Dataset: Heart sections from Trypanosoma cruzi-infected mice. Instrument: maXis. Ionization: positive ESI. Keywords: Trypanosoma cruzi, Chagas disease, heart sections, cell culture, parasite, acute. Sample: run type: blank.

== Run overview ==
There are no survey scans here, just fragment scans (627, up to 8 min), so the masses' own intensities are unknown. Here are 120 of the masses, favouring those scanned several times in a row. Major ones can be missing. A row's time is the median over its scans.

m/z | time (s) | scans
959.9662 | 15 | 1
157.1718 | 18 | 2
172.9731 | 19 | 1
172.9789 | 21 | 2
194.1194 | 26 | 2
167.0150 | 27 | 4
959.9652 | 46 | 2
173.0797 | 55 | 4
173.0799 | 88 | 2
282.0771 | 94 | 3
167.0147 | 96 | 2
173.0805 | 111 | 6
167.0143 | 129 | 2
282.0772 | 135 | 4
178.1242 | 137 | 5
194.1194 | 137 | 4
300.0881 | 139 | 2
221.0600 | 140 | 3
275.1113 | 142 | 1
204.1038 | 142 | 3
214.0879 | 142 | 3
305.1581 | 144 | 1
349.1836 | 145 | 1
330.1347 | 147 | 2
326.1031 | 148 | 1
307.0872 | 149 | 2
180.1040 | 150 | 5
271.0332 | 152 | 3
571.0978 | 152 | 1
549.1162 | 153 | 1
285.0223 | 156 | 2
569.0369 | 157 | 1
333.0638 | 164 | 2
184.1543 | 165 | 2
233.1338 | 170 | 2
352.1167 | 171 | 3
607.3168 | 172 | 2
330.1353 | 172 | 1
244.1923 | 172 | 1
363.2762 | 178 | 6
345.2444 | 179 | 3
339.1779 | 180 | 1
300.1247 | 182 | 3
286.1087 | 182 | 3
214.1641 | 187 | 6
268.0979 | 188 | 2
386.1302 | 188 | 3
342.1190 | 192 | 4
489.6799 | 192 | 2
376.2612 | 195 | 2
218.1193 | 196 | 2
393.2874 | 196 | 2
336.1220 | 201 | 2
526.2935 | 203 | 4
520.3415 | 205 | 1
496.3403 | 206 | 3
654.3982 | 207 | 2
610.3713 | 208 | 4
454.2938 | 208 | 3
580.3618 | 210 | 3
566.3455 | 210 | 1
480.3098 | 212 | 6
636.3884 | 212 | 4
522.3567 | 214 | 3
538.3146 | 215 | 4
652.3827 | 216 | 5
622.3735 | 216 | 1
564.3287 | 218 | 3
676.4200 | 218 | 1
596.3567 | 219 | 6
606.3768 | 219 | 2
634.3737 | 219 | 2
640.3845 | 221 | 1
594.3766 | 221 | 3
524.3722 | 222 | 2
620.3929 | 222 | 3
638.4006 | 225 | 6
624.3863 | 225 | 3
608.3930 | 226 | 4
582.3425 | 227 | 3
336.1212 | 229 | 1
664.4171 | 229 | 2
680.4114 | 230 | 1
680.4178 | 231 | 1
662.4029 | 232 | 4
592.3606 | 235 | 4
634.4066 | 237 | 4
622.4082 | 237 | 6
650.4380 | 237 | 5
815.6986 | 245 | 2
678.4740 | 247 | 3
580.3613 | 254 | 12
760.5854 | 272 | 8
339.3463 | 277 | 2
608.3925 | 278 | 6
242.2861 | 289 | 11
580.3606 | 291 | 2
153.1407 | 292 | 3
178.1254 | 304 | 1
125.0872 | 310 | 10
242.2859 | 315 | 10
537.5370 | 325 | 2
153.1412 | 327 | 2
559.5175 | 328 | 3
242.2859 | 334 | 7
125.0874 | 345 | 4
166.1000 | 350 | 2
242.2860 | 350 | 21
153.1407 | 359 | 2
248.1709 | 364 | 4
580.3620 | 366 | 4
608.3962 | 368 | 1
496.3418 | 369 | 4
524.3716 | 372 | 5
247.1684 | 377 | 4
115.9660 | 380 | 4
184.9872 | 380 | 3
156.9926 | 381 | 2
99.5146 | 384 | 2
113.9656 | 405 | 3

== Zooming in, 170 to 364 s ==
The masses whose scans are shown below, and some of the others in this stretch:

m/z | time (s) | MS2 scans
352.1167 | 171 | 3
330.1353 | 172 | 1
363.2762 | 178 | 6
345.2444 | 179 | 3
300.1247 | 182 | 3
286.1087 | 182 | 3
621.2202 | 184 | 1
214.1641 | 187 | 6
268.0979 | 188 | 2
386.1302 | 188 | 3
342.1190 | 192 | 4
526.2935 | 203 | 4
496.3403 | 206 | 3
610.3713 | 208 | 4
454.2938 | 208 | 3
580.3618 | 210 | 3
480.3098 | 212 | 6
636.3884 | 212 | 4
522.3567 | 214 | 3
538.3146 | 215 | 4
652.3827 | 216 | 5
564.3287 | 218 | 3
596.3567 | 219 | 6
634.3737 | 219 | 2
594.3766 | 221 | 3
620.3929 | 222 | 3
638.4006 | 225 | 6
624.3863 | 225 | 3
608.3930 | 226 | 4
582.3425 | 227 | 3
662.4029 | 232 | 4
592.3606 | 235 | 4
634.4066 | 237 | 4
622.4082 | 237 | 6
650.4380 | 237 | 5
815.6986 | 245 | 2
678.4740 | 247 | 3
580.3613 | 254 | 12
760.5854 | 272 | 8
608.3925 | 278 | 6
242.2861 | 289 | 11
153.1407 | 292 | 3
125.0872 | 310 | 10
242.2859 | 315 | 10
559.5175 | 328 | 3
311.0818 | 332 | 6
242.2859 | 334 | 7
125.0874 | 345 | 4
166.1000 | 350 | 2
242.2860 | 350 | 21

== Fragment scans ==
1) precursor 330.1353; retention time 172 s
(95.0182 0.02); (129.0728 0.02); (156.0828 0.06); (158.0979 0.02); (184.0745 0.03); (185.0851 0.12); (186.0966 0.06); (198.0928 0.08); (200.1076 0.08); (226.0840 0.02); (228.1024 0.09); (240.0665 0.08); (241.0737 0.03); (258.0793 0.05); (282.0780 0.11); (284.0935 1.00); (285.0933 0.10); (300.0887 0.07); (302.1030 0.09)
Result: Ion C18H20NO5+, likely [M+H]+ of C18H19NO5; structure open.
Peak assignments:
- m/z 198.0928 C13H12NO+
- m/z 200.1076 C13H14NO+
- m/z 228.1024 C14H14NO2+
- m/z 240.0665 C14H10NO3+
- m/z 282.0780 C16H12NO4+
- m/z 284.0935 C16H14NO4+
- m/z 300.0887 C16H14NO5+
- m/z 302.1030 C16H16NO5+

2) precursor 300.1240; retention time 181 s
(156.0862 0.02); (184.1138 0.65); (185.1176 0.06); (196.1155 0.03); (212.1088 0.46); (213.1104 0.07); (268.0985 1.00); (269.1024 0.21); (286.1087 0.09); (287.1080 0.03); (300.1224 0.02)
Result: Ion C17H18NO4+, likely [M+H]+ of C17H17NO4; structure open.
Chance of each structure for C17H17NO4 [M+H]+:
- COC(=O)c1cc2cc3c4c(c2oc1=O)CCCN4CCC3 (in silico) 0.20
- something else 0.80
Peak assignments:
- m/z 184.1138 C13H14N+
- m/z 212.1088 C14H14NO+
- m/z 268.0985 C16H14NO3+
- m/z 286.1087 C16H16NO4+
- m/z 300.1224 precursor

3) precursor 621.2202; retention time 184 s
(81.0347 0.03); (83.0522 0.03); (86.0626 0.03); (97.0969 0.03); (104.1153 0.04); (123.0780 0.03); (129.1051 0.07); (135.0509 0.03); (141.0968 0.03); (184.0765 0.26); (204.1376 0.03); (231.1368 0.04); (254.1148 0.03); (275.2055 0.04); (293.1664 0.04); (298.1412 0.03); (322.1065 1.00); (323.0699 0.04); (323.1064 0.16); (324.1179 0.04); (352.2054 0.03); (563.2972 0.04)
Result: Comes out with scan 2, and the two masses fit one molecule, C17H17NO4, as [M+H]+ there and [2M+Na]+ here. That would make the ion C34H34N2NaO8+.
Peak assignments:
- m/z 184.0765 C12H10NO+

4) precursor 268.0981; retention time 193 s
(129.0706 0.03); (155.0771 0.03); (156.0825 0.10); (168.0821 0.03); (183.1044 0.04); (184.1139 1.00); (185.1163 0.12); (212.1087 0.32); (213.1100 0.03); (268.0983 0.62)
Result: Composition C16H14NO3+; not identified further. Class: Coumarins and derivatives.
Peak assignments:
- m/z 156.0825 C11H10N+
- m/z 184.1139 C13H14N+
- m/z 212.1087 C14H14NO+
- m/z 268.0983 precursor

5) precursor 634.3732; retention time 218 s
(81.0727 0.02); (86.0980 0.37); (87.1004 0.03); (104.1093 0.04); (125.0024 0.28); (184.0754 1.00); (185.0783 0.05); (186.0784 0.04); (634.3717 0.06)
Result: Composition C31H57NO10P+; not identified further. Class: Glycerophospholipids.
Peak assignments:
- m/z 86.0980 C5H12N+
- m/z 634.3717 precursor

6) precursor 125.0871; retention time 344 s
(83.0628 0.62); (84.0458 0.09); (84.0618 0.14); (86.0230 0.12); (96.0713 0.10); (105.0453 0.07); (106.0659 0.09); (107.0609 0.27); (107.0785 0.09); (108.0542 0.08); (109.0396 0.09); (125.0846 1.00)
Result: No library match. Formula: undetermined.

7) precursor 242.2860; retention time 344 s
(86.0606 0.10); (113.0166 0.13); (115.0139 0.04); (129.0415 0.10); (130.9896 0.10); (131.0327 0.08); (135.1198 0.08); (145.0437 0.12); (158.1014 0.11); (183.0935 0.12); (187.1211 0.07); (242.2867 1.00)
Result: Ion formula probably C16H36N+. This scan alone may not settle the call.

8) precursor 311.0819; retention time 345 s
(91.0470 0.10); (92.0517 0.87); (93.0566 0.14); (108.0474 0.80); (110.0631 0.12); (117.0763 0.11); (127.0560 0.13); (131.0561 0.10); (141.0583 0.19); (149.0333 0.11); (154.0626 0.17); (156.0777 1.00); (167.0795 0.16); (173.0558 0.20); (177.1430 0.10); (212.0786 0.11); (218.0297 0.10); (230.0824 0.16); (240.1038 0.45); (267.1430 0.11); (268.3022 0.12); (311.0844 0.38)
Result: [M+H]+ of C12H14N4O4S; best candidate, uncertain: Sulfadimethoxine, COc1cc(NS(=O)(=O)c2ccc(N)cc2)nc(OC)n1. Class: Benzene and substituted derivatives.
Chance of each structure for C12H14N4O4S [M+H]+:
- Sulfadimethoxine, COc1cc(NS(=O)(=O)c2ccc(N)cc2)nc(OC)n1 0.67
- sulphamoprine, COc1cc(OC)nc(NS(=O)(=O)c2ccc(N)cc2)n1 0.16
- Sulfadoxine, COc1ncnc(NS(=O)(=O)c2ccc(N)cc2)c1OC 0.12
- something else 0.05
Peak assignments:
- m/z 92.0517 C3H10NS+
- m/z 108.0474 C3H10NOS+
- m/z 127.0560 C10H7+
- m/z 149.0333 C7H5N2O2+
- m/z 156.0777 C6H10N3O2+
- m/z 173.0558 C6H9N2O4+
- m/z 311.0844 precursor

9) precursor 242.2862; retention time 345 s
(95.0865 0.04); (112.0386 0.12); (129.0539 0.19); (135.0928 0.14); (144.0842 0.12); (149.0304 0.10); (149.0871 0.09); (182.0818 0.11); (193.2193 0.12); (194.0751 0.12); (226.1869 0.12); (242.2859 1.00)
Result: Ion formula probably C16H36N+. This scan alone may not settle the call.

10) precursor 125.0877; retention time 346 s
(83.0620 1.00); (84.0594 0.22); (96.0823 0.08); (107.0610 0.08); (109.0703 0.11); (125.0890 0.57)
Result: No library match. Formula: undetermined.

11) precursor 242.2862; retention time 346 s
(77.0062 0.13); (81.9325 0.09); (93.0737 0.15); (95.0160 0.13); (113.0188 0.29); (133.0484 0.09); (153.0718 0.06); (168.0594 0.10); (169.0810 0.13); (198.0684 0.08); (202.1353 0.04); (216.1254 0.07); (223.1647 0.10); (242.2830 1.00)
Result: Ion formula probably C16H36N+. This scan alone may not settle the call.

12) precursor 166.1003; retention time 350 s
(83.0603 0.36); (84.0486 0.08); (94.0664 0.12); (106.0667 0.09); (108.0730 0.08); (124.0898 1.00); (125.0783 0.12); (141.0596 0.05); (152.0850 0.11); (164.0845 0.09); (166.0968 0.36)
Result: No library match. Formula: undetermined. Losses from the precursor: C2H2O to 124.0898. Low-mass fragments fit 94.0664 C6H8N+.

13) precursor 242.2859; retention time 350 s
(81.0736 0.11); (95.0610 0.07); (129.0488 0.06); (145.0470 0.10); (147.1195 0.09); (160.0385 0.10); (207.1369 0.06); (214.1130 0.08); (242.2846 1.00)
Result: Ion formula probably C16H36N+. This scan alone may not settle the call.

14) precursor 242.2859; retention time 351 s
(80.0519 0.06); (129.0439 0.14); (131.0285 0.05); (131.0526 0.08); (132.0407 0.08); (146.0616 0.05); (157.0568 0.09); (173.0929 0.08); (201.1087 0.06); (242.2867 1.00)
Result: Ion formula probably C16H36N+. This scan alone may not settle the call.

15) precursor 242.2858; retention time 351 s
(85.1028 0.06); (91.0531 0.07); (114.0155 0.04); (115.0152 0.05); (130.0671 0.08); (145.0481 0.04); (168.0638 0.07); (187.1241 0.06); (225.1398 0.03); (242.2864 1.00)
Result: Ion formula probably C16H36N+. This scan alone may not settle the call.

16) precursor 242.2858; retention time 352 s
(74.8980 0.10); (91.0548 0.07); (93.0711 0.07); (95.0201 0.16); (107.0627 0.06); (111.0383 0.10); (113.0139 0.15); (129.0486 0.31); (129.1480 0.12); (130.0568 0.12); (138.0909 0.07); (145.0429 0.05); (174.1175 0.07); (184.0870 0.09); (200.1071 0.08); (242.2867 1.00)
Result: Ion formula probably C16H36N+. This scan alone may not settle the call.

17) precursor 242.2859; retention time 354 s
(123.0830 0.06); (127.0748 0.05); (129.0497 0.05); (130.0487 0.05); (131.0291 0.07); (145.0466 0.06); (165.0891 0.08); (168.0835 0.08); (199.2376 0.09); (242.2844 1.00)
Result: Ion formula probably C16H36N+. This scan alone may not settle the call.

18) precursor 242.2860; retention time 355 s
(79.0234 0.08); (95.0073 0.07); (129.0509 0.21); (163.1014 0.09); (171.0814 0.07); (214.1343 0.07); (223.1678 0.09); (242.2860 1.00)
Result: Ion formula probably C16H36N+. This scan alone may not settle the call.

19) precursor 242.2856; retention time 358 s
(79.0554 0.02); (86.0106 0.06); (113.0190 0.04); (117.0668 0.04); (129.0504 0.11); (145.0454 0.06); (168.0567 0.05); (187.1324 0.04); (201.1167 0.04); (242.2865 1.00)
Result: Ion formula probably C16H36N+. This scan alone may not settle the call.

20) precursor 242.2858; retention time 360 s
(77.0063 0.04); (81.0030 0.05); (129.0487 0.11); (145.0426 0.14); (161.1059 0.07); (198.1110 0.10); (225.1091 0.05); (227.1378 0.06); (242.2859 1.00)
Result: Ion formula probably C16H36N+. This scan alone may not settle the call.

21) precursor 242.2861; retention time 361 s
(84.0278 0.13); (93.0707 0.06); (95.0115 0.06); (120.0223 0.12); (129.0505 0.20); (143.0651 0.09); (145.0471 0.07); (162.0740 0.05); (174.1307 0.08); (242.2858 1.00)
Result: Ion formula probably C16H36N+. This scan alone may not settle the call.

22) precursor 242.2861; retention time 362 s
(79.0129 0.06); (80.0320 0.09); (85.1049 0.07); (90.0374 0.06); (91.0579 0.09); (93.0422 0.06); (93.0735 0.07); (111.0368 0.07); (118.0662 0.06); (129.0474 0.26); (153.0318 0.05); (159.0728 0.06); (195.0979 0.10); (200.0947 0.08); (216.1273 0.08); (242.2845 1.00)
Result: Ion formula probably C16H36N+. This scan alone may not settle the call.

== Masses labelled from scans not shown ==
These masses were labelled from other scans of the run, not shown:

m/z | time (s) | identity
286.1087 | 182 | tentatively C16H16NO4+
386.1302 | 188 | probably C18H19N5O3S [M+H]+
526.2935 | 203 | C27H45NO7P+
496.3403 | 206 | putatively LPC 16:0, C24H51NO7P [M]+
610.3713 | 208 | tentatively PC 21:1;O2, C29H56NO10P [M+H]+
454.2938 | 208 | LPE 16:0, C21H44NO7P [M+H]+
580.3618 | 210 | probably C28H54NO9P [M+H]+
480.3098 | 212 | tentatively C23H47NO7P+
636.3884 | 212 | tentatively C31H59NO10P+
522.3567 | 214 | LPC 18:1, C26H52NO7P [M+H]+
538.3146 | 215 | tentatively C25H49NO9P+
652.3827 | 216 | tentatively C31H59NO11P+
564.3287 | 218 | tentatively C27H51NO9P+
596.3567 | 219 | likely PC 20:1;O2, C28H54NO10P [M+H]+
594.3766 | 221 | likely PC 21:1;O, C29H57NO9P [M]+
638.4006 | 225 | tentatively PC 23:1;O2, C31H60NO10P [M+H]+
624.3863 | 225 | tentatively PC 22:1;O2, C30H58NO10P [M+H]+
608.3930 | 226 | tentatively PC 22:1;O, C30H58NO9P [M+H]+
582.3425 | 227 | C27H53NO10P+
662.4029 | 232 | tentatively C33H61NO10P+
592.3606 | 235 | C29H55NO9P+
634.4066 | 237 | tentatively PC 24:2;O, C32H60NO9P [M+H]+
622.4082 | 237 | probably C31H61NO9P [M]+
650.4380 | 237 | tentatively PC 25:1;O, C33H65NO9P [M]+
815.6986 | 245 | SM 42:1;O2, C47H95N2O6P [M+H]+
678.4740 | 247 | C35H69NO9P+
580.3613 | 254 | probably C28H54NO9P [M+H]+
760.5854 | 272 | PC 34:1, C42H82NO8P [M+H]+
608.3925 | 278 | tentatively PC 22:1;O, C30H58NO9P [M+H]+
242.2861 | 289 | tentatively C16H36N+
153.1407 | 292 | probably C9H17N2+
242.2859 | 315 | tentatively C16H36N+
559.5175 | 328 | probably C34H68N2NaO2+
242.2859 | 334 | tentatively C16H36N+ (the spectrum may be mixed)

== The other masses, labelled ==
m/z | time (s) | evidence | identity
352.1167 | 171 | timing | probably [M+Na]+ of the molecule that gives 330.1353 (C18H19NO5)
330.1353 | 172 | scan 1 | probably C18H19NO5 [M+H]+
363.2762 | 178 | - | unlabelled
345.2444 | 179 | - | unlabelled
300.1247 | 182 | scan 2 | probably C17H17NO4 [M+H]+
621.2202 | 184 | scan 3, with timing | probably [2M+Na]+ of the molecule that gives 300.1247 (C17H17NO4)
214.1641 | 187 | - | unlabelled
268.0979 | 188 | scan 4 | C16H14NO3+
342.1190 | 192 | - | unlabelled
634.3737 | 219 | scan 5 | C31H57NO10P+
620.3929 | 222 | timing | probably [M+H-H2O]+ of the molecule that gives 638.4006 (tentatively PC 23:1;O2)
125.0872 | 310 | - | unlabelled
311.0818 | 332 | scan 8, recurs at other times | tentatively Sulfadimethoxine, C12H14N4O4S [M+H]+, often an added standard (perhaps background, or a peak's tail)
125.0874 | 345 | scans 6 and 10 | unlabelled
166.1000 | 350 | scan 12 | unlabelled
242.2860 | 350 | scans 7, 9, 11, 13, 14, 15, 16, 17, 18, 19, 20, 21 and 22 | tentatively C16H36N+

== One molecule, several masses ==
- At 172 s, 2 masses probably come from one molecule, C18H19NO5: 330.1353 [M+H]+ and 352.1167 [M+Na]+.
- At 182 s, 2 masses probably come from one molecule, C17H17NO4: 300.1247 [M+H]+ and 621.2202 [2M+Na]+.
- At 225 s, 2 masses probably come from one molecule, tentatively PC 23:1;O2 (C31H60NO10P): 638.4006 [M+H]+ and 620.3929 [M+H-H2O]+.